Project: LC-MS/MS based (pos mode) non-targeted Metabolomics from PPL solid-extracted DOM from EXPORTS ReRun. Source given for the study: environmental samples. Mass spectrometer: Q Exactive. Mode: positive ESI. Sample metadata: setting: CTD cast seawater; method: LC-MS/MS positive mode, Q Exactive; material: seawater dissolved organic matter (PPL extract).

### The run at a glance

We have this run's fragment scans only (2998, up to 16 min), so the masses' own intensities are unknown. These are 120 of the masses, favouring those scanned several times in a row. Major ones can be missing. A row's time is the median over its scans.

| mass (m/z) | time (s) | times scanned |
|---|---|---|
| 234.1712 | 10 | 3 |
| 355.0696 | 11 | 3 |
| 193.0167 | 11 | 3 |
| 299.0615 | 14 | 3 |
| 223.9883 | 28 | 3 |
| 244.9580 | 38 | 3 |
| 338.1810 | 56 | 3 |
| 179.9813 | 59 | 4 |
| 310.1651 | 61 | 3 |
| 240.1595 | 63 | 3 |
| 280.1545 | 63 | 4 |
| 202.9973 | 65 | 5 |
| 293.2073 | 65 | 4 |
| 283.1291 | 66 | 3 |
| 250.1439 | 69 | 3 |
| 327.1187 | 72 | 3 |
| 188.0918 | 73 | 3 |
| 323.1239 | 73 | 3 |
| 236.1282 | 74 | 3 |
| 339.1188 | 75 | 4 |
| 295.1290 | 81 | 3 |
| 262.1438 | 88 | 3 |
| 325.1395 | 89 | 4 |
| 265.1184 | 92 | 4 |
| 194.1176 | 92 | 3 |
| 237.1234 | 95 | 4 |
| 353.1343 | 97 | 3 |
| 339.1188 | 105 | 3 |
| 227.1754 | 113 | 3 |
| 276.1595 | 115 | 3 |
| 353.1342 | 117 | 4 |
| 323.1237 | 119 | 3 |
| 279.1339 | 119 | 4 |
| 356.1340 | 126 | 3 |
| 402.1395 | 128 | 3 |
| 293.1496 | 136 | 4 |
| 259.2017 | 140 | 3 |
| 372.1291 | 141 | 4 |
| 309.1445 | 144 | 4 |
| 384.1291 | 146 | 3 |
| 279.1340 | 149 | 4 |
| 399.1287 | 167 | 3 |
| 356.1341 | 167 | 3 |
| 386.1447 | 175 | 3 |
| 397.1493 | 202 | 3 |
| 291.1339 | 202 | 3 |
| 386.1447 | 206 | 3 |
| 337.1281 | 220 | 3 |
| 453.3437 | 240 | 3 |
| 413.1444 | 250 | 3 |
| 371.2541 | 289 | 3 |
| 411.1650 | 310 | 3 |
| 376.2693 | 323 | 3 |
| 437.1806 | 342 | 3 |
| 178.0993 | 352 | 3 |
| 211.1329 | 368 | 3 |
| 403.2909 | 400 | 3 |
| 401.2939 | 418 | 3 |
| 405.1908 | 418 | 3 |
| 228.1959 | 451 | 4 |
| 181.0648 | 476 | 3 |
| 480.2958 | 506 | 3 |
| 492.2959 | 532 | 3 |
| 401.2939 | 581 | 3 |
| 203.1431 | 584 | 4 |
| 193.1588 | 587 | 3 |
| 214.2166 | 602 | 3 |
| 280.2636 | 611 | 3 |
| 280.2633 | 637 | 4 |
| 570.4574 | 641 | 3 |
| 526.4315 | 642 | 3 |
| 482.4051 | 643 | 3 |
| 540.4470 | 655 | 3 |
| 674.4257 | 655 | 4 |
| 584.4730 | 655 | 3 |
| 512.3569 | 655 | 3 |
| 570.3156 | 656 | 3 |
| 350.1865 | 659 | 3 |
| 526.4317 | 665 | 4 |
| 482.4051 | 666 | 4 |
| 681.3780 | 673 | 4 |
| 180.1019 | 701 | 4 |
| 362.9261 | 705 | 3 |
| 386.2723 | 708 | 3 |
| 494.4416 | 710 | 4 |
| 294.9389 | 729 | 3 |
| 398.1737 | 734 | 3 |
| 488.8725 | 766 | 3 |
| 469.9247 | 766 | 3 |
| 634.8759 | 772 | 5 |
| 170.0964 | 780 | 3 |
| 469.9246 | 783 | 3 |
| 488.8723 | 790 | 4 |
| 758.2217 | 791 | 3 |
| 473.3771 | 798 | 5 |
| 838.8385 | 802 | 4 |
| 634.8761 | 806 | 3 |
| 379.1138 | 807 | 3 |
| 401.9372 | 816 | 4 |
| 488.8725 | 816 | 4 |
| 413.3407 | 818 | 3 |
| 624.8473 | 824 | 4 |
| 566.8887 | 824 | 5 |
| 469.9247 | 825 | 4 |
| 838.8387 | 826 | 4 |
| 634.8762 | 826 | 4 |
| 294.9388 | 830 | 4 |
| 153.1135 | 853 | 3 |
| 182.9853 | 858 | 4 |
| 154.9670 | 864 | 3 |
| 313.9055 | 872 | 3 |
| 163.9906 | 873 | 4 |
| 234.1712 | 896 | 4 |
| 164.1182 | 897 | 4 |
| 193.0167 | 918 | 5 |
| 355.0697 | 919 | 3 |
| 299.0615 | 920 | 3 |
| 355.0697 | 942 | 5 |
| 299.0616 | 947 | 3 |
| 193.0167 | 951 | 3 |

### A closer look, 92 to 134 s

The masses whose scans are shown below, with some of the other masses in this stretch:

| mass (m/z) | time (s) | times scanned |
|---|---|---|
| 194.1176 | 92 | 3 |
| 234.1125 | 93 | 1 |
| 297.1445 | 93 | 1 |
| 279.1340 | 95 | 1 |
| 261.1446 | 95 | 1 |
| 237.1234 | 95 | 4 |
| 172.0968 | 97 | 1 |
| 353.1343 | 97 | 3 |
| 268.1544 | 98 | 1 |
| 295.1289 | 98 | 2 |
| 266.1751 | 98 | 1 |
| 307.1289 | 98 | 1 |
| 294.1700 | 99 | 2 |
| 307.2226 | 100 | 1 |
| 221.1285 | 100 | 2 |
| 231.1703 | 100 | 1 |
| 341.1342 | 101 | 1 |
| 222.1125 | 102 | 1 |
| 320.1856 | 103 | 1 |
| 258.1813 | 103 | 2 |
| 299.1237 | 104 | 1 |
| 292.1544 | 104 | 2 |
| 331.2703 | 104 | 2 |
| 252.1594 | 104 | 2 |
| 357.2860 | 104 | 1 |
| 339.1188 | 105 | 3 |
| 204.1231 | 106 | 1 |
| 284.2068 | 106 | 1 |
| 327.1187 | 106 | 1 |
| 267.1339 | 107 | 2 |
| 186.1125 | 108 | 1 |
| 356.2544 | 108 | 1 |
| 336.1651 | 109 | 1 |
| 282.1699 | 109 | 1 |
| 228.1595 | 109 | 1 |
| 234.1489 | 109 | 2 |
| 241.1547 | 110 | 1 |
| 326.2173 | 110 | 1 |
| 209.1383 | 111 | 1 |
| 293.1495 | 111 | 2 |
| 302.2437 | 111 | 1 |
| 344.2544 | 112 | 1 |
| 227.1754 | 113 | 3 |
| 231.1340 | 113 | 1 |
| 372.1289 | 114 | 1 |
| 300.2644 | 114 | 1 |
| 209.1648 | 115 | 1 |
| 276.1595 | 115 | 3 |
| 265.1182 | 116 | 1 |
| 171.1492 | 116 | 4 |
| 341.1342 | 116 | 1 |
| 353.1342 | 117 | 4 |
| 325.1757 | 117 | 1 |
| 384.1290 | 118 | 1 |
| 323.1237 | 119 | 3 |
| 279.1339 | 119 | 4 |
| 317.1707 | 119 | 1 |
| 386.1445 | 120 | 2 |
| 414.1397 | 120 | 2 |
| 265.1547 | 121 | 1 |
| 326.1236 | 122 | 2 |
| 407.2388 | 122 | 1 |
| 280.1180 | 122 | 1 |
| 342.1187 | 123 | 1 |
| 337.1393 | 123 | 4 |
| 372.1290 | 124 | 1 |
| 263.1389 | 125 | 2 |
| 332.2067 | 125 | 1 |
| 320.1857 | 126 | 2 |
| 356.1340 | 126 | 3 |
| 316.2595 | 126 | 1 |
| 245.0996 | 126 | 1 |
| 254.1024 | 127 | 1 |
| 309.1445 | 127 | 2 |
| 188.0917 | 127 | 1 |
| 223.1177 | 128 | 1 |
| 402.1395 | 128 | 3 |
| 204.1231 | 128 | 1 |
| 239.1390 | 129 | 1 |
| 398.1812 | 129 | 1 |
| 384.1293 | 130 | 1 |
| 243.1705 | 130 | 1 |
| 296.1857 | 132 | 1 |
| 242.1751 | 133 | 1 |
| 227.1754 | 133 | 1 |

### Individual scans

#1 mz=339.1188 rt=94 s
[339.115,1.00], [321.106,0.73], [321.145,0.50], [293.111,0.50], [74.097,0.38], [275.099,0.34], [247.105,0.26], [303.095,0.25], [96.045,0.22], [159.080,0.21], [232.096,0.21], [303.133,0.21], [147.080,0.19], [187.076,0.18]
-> Best ion formula, uncertain: C15H19N2O7+. This scan alone may not settle the call.

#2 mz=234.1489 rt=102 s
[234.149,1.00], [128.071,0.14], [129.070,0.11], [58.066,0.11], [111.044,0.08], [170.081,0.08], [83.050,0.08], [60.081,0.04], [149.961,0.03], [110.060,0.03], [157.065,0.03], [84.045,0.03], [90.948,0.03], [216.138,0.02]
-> Ion formula C14H20NO2+; adduct and structure open. (p = 0.97).
Peak formulas, by exact mass:
  m/z 58.066 C3H8N+ (loss of C11H12O2)
  m/z 60.081 C3H10N+ (loss of C11H10O2)
  m/z 83.050 C5H7O+ (loss of C9H13NO)
  m/z 84.045 C4H6NO+ (loss of C10H14O)
  m/z 110.060 C6H8NO+ (loss of C8H12O)
  m/z 111.044 C6H7O2+ (loss of C8H13N)
  m/z 128.071 C6H10NO2+ (loss of C8H10)
  m/z 129.070 C10H9+ (loss of C4H11NO2)
  m/z 157.065 C11H9O+
  m/z 216.138 C14H18NO+ (loss of H2O)
  m/z 234.149 C14H20NO2+ precursor

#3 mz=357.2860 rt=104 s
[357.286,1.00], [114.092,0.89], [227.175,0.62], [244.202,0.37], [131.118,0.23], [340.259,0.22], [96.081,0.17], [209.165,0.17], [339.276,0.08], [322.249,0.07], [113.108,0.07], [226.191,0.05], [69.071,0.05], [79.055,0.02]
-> C18H37N4O3+; most likely C18H36N4O3 as [M+H]+. No structure assigned. (p = 0.99).
Peak formulas, by exact mass:
  m/z 69.071 C5H9+
  m/z 96.081 C6H10N+
  m/z 113.108 C6H13N2+
  m/z 114.092 C6H12NO+
  m/z 131.118 C6H15N2O+
  m/z 209.165 C12H21N2O+ (loss of C6H16N2O2)
  m/z 226.191 C12H24N3O+ (loss of C6H13NO2)
  m/z 227.175 C12H23N2O2+ (loss of C6H14N2O)
  m/z 244.202 C12H26N3O2+ (loss of C6H11NO)
  m/z 339.276 C18H35N4O2+ (loss of H2O)
  m/z 357.286 C18H37N4O3+ precursor
Structure candidates for C18H36N4O3 [M+H]+, most likely first:
  NCCCCCC(=O)NCCCCCC(=O)NCCCCCC(N)=O (in silico), p=21%
  not listed, p=79%

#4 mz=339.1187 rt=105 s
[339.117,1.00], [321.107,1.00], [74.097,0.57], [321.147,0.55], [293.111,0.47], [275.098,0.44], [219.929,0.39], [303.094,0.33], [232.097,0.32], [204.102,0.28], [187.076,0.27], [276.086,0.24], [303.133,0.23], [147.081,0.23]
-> Ion formula C15H19N2O7+; adduct and structure open. This scan alone may not settle the call.

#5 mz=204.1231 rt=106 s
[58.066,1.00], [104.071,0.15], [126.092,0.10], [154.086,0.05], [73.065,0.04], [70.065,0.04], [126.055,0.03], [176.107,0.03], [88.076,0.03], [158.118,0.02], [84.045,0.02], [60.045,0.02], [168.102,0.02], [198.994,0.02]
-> Ion formula C9H18NO4+; adduct and structure open. (p = 1.00).
Peak formulas, by exact mass:
  m/z 58.066 C3H8N+ (loss of C6H10O4)
  m/z 73.065 C4H9O+ (loss of C5H9NO3)
  m/z 104.071 C4H10NO2+ (loss of C5H8O2)
  m/z 126.092 C7H12NO+ (loss of C2H6O3)
  m/z 154.086 C8H12NO2+

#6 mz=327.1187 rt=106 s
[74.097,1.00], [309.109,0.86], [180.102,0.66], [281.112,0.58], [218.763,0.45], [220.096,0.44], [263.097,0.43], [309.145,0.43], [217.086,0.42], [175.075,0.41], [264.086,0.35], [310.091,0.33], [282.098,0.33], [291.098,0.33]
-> Best ion formula, uncertain: C14H19N2O7+. (p = 0.50).
Peak formulas, by exact mass:
  m/z 74.097 C4H12N+
  m/z 175.075 C11H11O2+ (loss of C3H8N2O5)
  m/z 180.102 C10H14NO2+ (loss of C4H5NO5)
  m/z 217.086 C13H13O3+ (loss of CH6N2O4)
  m/z 282.098 C13H16NO6+ (loss of CH3NO)
  m/z 291.098 C14H15N2O5+ (loss of 2 H2O)
  m/z 309.109 C14H17N2O6+ (loss of H2O)

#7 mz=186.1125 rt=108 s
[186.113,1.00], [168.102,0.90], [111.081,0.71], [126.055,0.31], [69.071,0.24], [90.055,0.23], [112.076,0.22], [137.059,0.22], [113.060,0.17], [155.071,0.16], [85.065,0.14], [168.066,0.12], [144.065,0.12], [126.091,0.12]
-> Ion formula C9H16NO3+; adduct and structure open. (p = 1.00).
Peak formulas, by exact mass:
  m/z 69.071 C5H9+ (loss of C4H7NO3)
  m/z 85.065 C5H9O+ (loss of C4H7NO2)
  m/z 90.055 C3H8NO2+ (loss of C6H8O)
  m/z 111.081 C7H11O+ (loss of C2H5NO2)
  m/z 112.076 C6H10NO+ (loss of C3H6O2)
  m/z 113.060 C6H9O2+ (loss of C3H7NO)
  m/z 126.055 C6H8NO2+ (loss of C3H8O)
  m/z 126.091 C7H12NO+ (loss of C2H4O2)
  m/z 137.059 C8H9O2+
  m/z 144.065 C6H10NO3+ (loss of C3H6)
  m/z 155.071 C8H11O3+ (loss of CH5N)
  m/z 168.102 C9H14NO2+ (loss of H2O)
  m/z 186.113 C9H16NO3+ precursor

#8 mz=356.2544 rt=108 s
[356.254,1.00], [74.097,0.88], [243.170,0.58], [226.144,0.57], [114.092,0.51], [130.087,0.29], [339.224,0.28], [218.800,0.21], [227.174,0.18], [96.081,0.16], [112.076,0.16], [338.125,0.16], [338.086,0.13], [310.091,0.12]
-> C18H34N3O4+; most likely C18H33N3O4 as [M+H]+. No structure assigned. (p = 0.79).
Peak formulas, by exact mass:
  m/z 74.097 C4H12N+
  m/z 96.081 C6H10N+
  m/z 112.076 C6H10NO+
  m/z 114.092 C6H12NO+
  m/z 130.087 C6H12NO2+
  m/z 226.144 C12H20NO3+ (loss of C6H14N2O)
  m/z 356.254 C18H34N3O4+ precursor

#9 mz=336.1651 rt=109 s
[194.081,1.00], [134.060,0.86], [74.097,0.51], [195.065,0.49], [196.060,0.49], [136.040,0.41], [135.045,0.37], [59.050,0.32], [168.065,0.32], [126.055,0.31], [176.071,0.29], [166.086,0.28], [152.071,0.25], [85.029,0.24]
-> C14H26NO8+; most likely C14H25NO8 as [M+H]+. No structure assigned. (p = 0.76).
Peak formulas, by exact mass:
  m/z 59.050 C3H7O+
  m/z 74.097 C4H12N+
  m/z 85.029 C4H5O2+
  m/z 126.055 C6H8NO2+
  m/z 134.060 C8H8NO+
  m/z 135.045 C8H7O2+
  m/z 136.040 C7H6NO2+
  m/z 152.071 C8H10NO2+
  m/z 166.086 C9H12NO2+
  m/z 168.065 C8H10NO3+
  m/z 176.071 C10H10NO2+

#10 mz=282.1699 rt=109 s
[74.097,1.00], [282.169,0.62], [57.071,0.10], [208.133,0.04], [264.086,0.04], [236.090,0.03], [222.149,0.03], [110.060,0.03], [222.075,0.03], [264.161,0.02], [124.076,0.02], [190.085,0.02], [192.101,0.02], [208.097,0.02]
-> Ion formula C15H24NO4+; adduct and structure open. (p = 0.99).
Peak formulas, by exact mass:
  m/z 57.071 C4H9+
  m/z 74.097 C4H12N+
  m/z 282.169 C15H24NO4+ precursor

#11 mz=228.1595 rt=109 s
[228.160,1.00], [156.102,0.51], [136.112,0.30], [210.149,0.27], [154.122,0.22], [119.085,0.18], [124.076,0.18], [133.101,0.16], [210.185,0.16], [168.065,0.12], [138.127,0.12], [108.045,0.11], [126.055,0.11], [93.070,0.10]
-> Ion formula C12H22NO3+; adduct and structure open. (p = 0.92).
Peak formulas, by exact mass:
  m/z 93.070 C7H9+ (loss of C5H13NO3)
  m/z 108.045 C6H6NO+
  m/z 119.085 C9H11+
  m/z 124.076 C7H10NO+ (loss of C5H12O2)
  m/z 126.055 C6H8NO2+ (loss of C6H14O)
  m/z 133.101 C10H13+
  m/z 136.112 C9H14N+ (loss of C3H8O3)
  m/z 154.122 C9H16NO+ (loss of C3H6O2)
  m/z 156.102 C8H14NO2+ (loss of C4H8O)
  m/z 210.149 C12H20NO2+ (loss of H2O)
  m/z 228.160 C12H22NO3+ precursor

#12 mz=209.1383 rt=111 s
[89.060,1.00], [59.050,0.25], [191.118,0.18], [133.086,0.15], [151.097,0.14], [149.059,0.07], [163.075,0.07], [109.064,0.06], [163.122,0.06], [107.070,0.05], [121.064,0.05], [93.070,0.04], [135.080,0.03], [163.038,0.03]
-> C9H21O5+; most likely C9H20O5 as [M+H]+. No structure assigned. (p = 0.99). Class: Organooxygen compounds.
Peak formulas, by exact mass:
  m/z 59.050 C3H7O+ (loss of C6H14O4)
  m/z 89.060 C4H9O2+ (loss of C5H12O3)
  m/z 93.070 C7H9+
  m/z 107.070 C4H11O3+ (loss of C5H10O2)
  m/z 109.064 C7H9O+
  m/z 121.064 C8H9O+
  m/z 133.086 C6H13O3+ (loss of C3H8O2)
  m/z 151.097 C6H15O4+ (loss of C3H6O)
Structure candidates for C9H20O5 [M+H]+, most likely first:
  2-[2-[2-(2-hydroxyethoxy)ethoxy]ethoxy]propan-1-ol, CC(CO)OCCOCCOCCO (in silico), p=5%
  1-[2-[2-(2-hydroxyethoxy)ethoxy]ethoxy]propan-1-ol, CCC(O)OCCOCCOCCO, p=5%
  3-[2-[2-(2-hydroxyethoxy)ethoxy]ethoxy]propan-1-ol, OCCCOCCOCCOCCO (in silico), p=3%
  not listed, p=87%

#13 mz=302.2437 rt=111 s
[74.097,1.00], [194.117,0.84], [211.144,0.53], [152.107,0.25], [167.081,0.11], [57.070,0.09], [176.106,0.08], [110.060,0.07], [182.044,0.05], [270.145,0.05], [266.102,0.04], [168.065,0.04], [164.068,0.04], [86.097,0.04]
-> Best ion formula, uncertain: C15H32N3O3+. Another ion of the same compound would help confirm this.

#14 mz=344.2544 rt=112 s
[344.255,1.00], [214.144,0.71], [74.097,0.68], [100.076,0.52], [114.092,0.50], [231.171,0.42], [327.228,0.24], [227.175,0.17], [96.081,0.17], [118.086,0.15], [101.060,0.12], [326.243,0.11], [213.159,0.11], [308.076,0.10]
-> C17H34N3O4+; most likely C17H33N3O4 as [M+H]+. No structure assigned. (p = 0.94).
Peak formulas, by exact mass:
  m/z 74.097 C4H12N+
  m/z 96.081 C6H10N+
  m/z 100.076 C5H10NO+
  m/z 101.060 C5H9O2+
  m/z 114.092 C6H12NO+
  m/z 118.086 C5H12NO2+
  m/z 214.144 C11H20NO3+ (loss of C6H14N2O)
  m/z 231.171 C11H23N2O3+ (loss of C6H11NO)
  m/z 327.228 C17H31N2O4+ (loss of NH3)
  m/z 344.255 C17H34N3O4+ precursor
Structure candidates for C17H33N3O4 [M+H]+, most likely first:
  NCCCCCC(=O)NCCCCCC(=O)NCCCCC(=O)O (in silico), p=14%
  CC(C)C(NC(=O)CCCCCNC(=O)CCCCCN)C(=O)O (in silico), p=3%
  not listed, p=83%

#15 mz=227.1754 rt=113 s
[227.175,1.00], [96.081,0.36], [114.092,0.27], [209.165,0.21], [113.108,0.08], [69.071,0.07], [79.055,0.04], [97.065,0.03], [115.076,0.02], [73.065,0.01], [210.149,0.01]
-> Ion formula C12H23N2O2+; adduct and structure open. (p = 0.99).
Peak formulas, by exact mass:
  m/z 69.071 C5H9+ (loss of C7H14N2O2)
  m/z 79.055 C6H7+ (loss of C6H16N2O2)
  m/z 96.081 C6H10N+ (loss of C6H13NO2)
  m/z 97.065 C6H9O+ (loss of C6H14N2O)
  m/z 113.108 C6H13N2+ (loss of C6H10O2)
  m/z 114.092 C6H12NO+ (loss of C6H11NO)
  m/z 115.076 C6H11O2+ (loss of C6H12N2)
  m/z 209.165 C12H21N2O+ (loss of H2O)
  m/z 227.175 C12H23N2O2+ precursor

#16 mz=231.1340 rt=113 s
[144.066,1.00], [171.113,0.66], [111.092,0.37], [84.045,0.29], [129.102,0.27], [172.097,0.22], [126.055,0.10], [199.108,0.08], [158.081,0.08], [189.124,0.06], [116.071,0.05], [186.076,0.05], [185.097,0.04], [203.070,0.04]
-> C10H19N2O4+; most likely C10H18N2O4 as [M+H]+. No structure assigned. (p = 0.86). Class: Carboxylic acids and derivatives.
Peak formulas, by exact mass:
  m/z 84.045 C4H6NO+ (loss of C6H13NO3)
  m/z 111.092 C6H11N2+ (loss of C4H8O4)
  m/z 116.071 C5H10NO2+ (loss of C5H9NO2)
  m/z 126.055 C6H8NO2+ (loss of C4H11NO2)
  m/z 129.102 C6H13N2O+ (loss of C4H6O3)
  m/z 144.066 C6H10NO3+ (loss of C4H9NO)
  m/z 158.081 C7H12NO3+ (loss of C3H7NO)
  m/z 171.113 C8H15N2O2+ (loss of C2H4O2)
  m/z 172.097 C8H14NO3+ (loss of C2H5NO)
  m/z 186.076 C8H12NO4+ (loss of C2H7N)
  m/z 189.124 C8H17N2O3+ (loss of C2H2O)
  m/z 199.108 C9H15N2O3+ (loss of CH4O)

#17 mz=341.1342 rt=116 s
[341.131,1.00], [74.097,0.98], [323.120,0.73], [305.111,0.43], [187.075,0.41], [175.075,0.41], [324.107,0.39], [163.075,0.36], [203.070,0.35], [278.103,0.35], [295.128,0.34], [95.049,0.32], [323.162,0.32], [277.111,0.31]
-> Best ion formula, uncertain: C15H21N2O7+. This scan alone may not settle the call. (p = 0.89).
Peak formulas, by exact mass:
  m/z 74.097 C4H12N+
  m/z 95.049 C6H7O+
  m/z 278.103 C14H16NO5+ (loss of CH5NO2)

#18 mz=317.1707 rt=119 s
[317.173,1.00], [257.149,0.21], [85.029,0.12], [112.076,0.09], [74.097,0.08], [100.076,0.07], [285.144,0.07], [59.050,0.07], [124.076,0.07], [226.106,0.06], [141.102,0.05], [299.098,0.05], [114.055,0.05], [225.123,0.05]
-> Best ion formula, uncertain: C14H25N2O6+. (p = 0.64).
Peak formulas, by exact mass:
  m/z 59.050 C3H7O+
  m/z 74.097 C4H12N+
  m/z 85.029 C4H5O2+
  m/z 100.076 C5H10NO+
  m/z 112.076 C6H10NO+
  m/z 114.055 C5H8NO2+
  m/z 124.076 C7H10NO+ (loss of C7H15NO5)
  m/z 141.102 C7H13N2O+ (loss of C7H12O5)
  m/z 225.123 C11H17N2O3+ (loss of C3H8O3)
  m/z 317.173 C14H25N2O6+ precursor

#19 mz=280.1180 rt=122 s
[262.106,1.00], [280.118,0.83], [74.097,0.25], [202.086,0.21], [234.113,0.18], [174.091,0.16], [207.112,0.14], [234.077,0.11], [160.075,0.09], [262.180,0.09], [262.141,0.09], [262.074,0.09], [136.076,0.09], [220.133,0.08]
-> Ion formula C14H18NO5+; adduct and structure open. This scan alone may not settle the call.

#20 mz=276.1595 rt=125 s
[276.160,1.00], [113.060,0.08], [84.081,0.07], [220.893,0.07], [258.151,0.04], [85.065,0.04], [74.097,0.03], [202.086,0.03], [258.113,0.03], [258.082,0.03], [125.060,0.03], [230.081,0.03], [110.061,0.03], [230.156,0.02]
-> C16H22NO3+; most likely C16H21NO3 as [M+H]+. No structure assigned. (p = 0.73).
Peak formulas, by exact mass:
  m/z 74.097 C4H12N+
  m/z 84.081 C5H10N+ (loss of C11H12O3)
  m/z 85.065 C5H9O+ (loss of C11H13NO2)
  m/z 110.061 C6H8NO+ (loss of C10H14O2)
  m/z 113.060 C6H9O2+ (loss of C10H13NO)
  m/z 125.060 C7H9O2+ (loss of C9H13NO)
  m/z 202.086 C12H12NO2+ (loss of C4H10O)
  m/z 276.160 C16H22NO3+ precursor

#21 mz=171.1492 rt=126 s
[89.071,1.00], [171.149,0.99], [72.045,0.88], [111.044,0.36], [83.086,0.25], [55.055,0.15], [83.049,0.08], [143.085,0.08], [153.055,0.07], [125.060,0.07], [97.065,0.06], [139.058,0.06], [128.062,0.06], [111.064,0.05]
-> [M+H]+ of C9H18N2O; best candidate, uncertain: 3-Cyclohexyl-1,1-dimethylurea, CN(C)C(=O)NC1CCCCC1. (p = 0.50).
Peak formulas, by exact mass:
  m/z 55.055 C4H7+ (loss of C5H12N2O)
  m/z 72.045 C3H6NO+ (loss of C6H13N)
  m/z 83.049 C5H7O+ (loss of C4H12N2)
  m/z 83.086 C6H11+ (loss of C3H8N2O)
  m/z 89.071 C3H9N2O+ (loss of C6H10)
  m/z 97.065 C6H9O+ (loss of C3H10N2)
  m/z 171.149 C9H19N2O+ precursor
Structure candidates for C9H18N2O [M+H]+, most likely first:
  3-Cyclohexyl-1,1-dimethylurea, CN(C)C(=O)NC1CCCCC1, p=50%
  not listed, p=50%

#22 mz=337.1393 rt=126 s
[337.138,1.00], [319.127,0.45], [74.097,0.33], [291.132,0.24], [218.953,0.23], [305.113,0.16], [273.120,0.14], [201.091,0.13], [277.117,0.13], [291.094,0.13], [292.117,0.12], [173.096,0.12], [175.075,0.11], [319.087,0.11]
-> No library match. No formula scored well. By mass alone: 74.097 C4H12N+.

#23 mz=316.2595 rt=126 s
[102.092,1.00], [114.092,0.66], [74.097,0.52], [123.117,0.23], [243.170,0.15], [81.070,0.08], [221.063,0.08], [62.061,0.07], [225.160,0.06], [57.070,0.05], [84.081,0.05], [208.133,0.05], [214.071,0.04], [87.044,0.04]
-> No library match. Candidate ion formulas, none certain: C16H34N3O3+ 0.53. If right, neutral C16H33N3O3, [M+H]+. If C16H34N3O3+: assigned ions: 123.117 C9H15+, 114.092 C6H12NO+, 102.092 C5H12NO+, 84.081 C5H10N+, 81.070 C6H9+, 74.097 C4H12N+, 62.061 C2H8NO+, 57.070 C4H9+.

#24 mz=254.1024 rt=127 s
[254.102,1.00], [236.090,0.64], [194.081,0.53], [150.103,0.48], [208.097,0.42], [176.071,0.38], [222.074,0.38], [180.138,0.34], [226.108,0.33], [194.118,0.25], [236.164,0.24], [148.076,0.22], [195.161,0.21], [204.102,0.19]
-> Best ion formula, uncertain: C12H16NO5+. (p = 0.78).
Peak formulas, by exact mass:
  m/z 148.076 C9H10NO+ (loss of C3H6O4)
  m/z 176.071 C10H10NO2+ (loss of C2H6O3)
  m/z 194.081 C10H12NO3+ (loss of C2H4O2)
  m/z 208.097 C11H14NO3+ (loss of CH2O2)
  m/z 226.108 C11H16NO4+ (loss of CO)
  m/z 254.102 C12H16NO5+ precursor

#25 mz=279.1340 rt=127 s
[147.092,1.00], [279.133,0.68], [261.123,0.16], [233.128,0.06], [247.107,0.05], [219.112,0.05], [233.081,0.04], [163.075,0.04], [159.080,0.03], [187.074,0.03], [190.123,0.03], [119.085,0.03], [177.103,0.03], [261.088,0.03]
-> C14H19N2O4+; most likely C14H18N2O4 as [M+H]+. No structure assigned. (p = 0.77).
Peak formulas, by exact mass:
  m/z 147.092 C9H11N2+ (loss of C5H8O4)
  m/z 233.081 C13H13O4+ (loss of CH6N2)
  m/z 279.133 C14H19N2O4+ precursor
Structure candidates for C14H18N2O4 [M+H]+, most likely first:
  alpha-ribazole, Cc1cc2ncn(C3OC(CO)C(O)C3O)c2cc1C, p=12%
  not listed, p=88%

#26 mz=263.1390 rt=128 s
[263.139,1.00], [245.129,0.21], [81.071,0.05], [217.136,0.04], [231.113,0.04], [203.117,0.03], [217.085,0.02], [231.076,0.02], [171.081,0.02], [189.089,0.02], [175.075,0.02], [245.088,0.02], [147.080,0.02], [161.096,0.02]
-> Ion formula C14H19N2O3+; adduct and structure open. This scan alone may not settle the call. (p = 0.96).
Peak formulas, by exact mass:
  m/z 81.071 C6H9+ (loss of C8H10N2O3)
  m/z 147.080 C10H11O+ (loss of C4H8N2O2)
  m/z 161.096 C11H13O+ (loss of C3H6N2O2)
  m/z 171.081 C12H11O+ (loss of C2H8N2O2)
  m/z 231.113 C13H15N2O2+ (loss of CH4O)
  m/z 245.129 C14H17N2O2+ (loss of H2O)
  m/z 263.139 C14H19N2O3+ precursor

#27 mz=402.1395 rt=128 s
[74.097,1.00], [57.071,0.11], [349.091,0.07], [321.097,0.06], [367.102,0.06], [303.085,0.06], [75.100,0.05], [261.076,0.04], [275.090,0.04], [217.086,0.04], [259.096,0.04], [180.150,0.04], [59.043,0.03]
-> Best ion formula, uncertain: C17H24NO10+. Another ion of the same compound would help confirm this. (p = 0.76).
Peak formulas, by exact mass:
  m/z 57.071 C4H9+
  m/z 74.097 C4H12N+
  m/z 261.076 C14H13O5+

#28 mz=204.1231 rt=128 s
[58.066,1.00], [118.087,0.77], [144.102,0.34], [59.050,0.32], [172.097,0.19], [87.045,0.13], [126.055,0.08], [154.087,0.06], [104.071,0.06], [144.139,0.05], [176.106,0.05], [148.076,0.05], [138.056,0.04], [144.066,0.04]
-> Ion formula C9H18NO4+; adduct and structure open. (p = 1.00). Class: Carboxylic acids and derivatives.
Peak formulas, by exact mass:
  m/z 58.066 C3H8N+ (loss of C6H10O4)
  m/z 59.050 C3H7O+ (loss of C6H11NO3)
  m/z 87.045 C4H7O2+ (loss of C5H11NO2)
  m/z 104.071 C4H10NO2+ (loss of C5H8O2)
  m/z 118.087 C5H12NO2+ (loss of C4H6O2)
  m/z 126.055 C6H8NO2+
  m/z 138.056 C7H8NO2+
  m/z 144.066 C6H10NO3+ (loss of C3H8O)
  m/z 144.102 C7H14NO2+ (loss of C2H4O2)
  m/z 154.087 C8H12NO2+
  m/z 172.097 C8H14NO3+ (loss of CH4O)

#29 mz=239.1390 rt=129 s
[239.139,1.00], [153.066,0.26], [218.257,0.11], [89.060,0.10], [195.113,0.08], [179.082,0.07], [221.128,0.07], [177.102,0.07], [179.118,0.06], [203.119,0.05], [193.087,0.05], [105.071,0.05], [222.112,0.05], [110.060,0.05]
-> Ion formula C12H19N2O3+; adduct and structure open. (p = 0.97).
Peak formulas, by exact mass:
  m/z 105.071 C8H9+ (loss of C4H10N2O3)
  m/z 110.060 C6H8NO+ (loss of C6H11NO2)
  m/z 153.066 C7H9N2O2+ (loss of C5H10O)
  m/z 177.102 C10H13N2O+ (loss of C2H6O2)
  m/z 179.082 C9H11N2O2+ (loss of C3H8O)
  m/z 179.118 C10H15N2O+ (loss of C2H4O2)
  m/z 193.087 C11H13O3+ (loss of CH6N2)
  m/z 195.113 C10H15N2O2+ (loss of C2H4O)
  m/z 203.119 C12H15N2O+ (loss of 2 H2O)
  m/z 239.139 C12H19N2O3+ precursor

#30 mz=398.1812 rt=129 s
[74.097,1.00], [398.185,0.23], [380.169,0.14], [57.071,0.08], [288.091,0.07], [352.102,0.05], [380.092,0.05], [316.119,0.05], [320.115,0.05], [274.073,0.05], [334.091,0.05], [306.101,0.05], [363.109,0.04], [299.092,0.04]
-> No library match. Candidate ion formulas, none certain: C19H28NO8+ 0.82. If right, neutral C19H27NO8, [M+H]+. If C19H28NO8+: fragment formulas: 316.119 C17H18NO5+, 299.092 C17H15O5+, 74.097 C4H12N+, 57.071 C4H9+.

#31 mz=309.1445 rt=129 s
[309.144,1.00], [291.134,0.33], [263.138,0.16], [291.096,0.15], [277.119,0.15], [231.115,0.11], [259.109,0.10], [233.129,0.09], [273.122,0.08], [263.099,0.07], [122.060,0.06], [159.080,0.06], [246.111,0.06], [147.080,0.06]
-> C15H21N2O5+; most likely C15H20N2O5 as [M+H]+. No structure assigned. (p = 0.81).
Peak formulas, by exact mass:
  m/z 122.060 C7H8NO+ (loss of C8H13NO4)
  m/z 147.080 C10H11O+ (loss of C5H10N2O4)
  m/z 159.080 C11H11O+ (loss of C4H10N2O4)
  m/z 233.129 C13H17N2O2+ (loss of C2H4O3)
  m/z 259.109 C14H15N2O3+
  m/z 277.119 C14H17N2O4+ (loss of CH4O)
  m/z 309.144 C15H21N2O5+ precursor

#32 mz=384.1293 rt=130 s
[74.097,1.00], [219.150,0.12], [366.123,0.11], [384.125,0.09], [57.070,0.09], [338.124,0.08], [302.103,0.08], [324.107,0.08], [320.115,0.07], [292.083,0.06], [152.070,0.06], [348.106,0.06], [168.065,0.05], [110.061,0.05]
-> Best ion formula, uncertain: C17H22NO9+. This scan alone may not settle the call. (p = 0.80).
Peak formulas, by exact mass:
  m/z 57.070 C4H9+
  m/z 74.097 C4H12N+
  m/z 110.061 C6H8NO+
  m/z 168.065 C8H10NO3+
  m/z 292.083 C14H14NO6+ (loss of C3H8O3)
  m/z 302.103 C16H16NO5+
  m/z 338.124 C16H20NO7+ (loss of CH2O2)

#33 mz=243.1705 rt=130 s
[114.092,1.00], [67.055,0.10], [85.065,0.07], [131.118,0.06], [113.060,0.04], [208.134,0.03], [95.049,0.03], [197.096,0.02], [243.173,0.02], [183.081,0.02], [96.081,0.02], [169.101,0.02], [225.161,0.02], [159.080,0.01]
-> C12H23N2O3+; most likely C12H22N2O3 as [M+H]+. No structure assigned. (p = 0.85). Class: Fatty Acyls.
Peak formulas, by exact mass:
  m/z 67.055 C5H7+ (loss of C7H16N2O3)
  m/z 85.065 C5H9O+ (loss of C7H14N2O2)
  m/z 113.060 C6H9O2+ (loss of C6H14N2O)
  m/z 114.092 C6H12NO+ (loss of C6H11NO2)
  m/z 131.118 C6H15N2O+ (loss of C6H8O2)
  m/z 243.173 C12H23N2O3+ precursor

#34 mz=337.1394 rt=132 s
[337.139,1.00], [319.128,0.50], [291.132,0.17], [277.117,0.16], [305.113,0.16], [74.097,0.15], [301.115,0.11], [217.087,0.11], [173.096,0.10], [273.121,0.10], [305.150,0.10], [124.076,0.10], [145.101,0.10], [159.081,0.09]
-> C16H21N2O6+; most likely C16H20N2O6 as [M+H]+. No structure assigned. This scan alone may not settle the call. (p = 0.76).
Peak formulas, by exact mass:
  m/z 74.097 C4H12N+
  m/z 124.076 C7H10NO+
  m/z 145.101 C11H13+ (loss of C5H8N2O6)
  m/z 159.081 C11H11O+ (loss of C5H10N2O5)
  m/z 173.096 C12H13O+ (loss of C4H8N2O5)
  m/z 217.087 C13H13O3+ (loss of C3H8N2O3)
  m/z 305.113 C15H17N2O5+ (loss of CH4O)
  m/z 337.139 C16H21N2O6+ precursor

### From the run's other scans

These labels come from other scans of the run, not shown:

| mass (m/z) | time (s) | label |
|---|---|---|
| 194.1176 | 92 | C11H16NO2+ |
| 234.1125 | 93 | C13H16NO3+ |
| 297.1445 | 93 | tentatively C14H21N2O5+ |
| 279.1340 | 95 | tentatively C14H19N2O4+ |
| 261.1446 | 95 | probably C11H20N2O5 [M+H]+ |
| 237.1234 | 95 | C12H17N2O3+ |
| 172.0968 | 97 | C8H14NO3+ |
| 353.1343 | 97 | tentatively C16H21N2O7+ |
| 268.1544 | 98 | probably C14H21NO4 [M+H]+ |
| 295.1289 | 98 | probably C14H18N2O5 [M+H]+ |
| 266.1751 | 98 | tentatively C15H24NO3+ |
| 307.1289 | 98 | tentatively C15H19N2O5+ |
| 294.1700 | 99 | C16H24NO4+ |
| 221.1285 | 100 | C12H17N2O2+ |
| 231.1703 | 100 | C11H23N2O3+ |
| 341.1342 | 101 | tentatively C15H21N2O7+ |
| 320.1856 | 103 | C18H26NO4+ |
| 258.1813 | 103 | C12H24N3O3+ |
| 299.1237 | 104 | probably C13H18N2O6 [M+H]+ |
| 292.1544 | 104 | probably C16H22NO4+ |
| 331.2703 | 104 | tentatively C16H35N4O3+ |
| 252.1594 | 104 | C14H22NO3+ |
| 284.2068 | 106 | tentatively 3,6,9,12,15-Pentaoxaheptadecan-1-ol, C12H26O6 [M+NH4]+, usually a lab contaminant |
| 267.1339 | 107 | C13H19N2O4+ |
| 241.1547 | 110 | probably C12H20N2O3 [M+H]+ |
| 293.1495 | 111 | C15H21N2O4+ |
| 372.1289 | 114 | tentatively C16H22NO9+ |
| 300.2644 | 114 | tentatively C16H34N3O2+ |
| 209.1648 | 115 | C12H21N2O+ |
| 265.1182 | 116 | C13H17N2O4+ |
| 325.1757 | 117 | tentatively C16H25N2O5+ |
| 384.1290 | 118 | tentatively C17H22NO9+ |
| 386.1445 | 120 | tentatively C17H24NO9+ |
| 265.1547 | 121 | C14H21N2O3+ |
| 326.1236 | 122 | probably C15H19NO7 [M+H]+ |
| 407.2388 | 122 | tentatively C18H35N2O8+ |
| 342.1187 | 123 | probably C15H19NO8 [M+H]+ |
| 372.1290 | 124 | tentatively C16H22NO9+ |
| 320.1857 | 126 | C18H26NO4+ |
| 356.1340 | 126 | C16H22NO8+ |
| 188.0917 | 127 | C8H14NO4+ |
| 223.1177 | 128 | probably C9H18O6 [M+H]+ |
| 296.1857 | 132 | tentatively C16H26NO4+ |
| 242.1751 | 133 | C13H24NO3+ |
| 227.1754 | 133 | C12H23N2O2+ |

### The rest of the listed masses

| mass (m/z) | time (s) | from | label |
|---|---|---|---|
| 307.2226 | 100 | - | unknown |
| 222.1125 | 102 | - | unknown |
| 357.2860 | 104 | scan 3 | probably C18H36N4O3 [M+H]+ |
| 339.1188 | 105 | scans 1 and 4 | tentatively C15H19N2O7+ |
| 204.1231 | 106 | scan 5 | C9H18NO4+ |
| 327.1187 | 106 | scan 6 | tentatively C14H19N2O7+ |
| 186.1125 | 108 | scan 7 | C9H16NO3+ |
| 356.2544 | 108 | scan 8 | probably C18H33N3O4 [M+H]+ |
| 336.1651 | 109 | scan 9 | probably C14H25NO8 [M+H]+ |
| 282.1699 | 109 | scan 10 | C15H24NO4+ |
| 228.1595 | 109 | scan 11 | C12H22NO3+ |
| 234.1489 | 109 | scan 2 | C14H20NO2+ |
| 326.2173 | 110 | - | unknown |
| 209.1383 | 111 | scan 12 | probably C9H20O5 [M+H]+ |
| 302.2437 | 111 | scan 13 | tentatively C15H32N3O3+ |
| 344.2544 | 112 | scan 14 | probably C17H33N3O4 [M+H]+ |
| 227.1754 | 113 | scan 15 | C12H23N2O2+ |
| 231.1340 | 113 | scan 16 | probably C10H18N2O4 [M+H]+ |
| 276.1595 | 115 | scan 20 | probably C16H21NO3 [M+H]+ |
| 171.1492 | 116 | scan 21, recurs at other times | tentatively 3-Cyclohexyl-1,1-dimethylurea, C9H18N2O [M+H]+ (perhaps background, or a peak's tail) |
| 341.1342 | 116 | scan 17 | tentatively C15H21N2O7+ |
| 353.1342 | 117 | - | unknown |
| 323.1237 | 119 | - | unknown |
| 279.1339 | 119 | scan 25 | probably C14H18N2O4 [M+H]+ |
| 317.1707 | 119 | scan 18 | tentatively C14H25N2O6+ |
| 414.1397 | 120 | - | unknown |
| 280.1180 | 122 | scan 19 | probably C14H18NO5+ |
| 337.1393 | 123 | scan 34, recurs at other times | probably C16H20N2O6 [M+H]+ (perhaps background, or a peak's tail) |
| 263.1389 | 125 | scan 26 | probably C14H19N2O3+ |
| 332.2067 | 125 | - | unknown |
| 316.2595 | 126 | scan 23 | unknown |
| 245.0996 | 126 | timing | probably [M+Na]+ of the molecule that gives 223.1177 (C9H18O6) |
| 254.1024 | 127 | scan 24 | tentatively C12H16NO5+ |
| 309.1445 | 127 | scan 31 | probably C15H20N2O5 [M+H]+ |
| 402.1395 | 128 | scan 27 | tentatively C17H24NO10+ |
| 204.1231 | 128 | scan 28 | C9H18NO4+ |
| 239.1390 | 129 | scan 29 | C12H19N2O3+ |
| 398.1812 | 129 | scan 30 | unknown |
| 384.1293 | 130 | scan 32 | tentatively C17H22NO9+ |
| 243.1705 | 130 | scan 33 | probably C12H22N2O3 [M+H]+ |

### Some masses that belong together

- At 128 s, 2 masses probably come from one molecule, C9H18O6: 223.1177 [M+H]+ and 245.0996 [M+Na]+.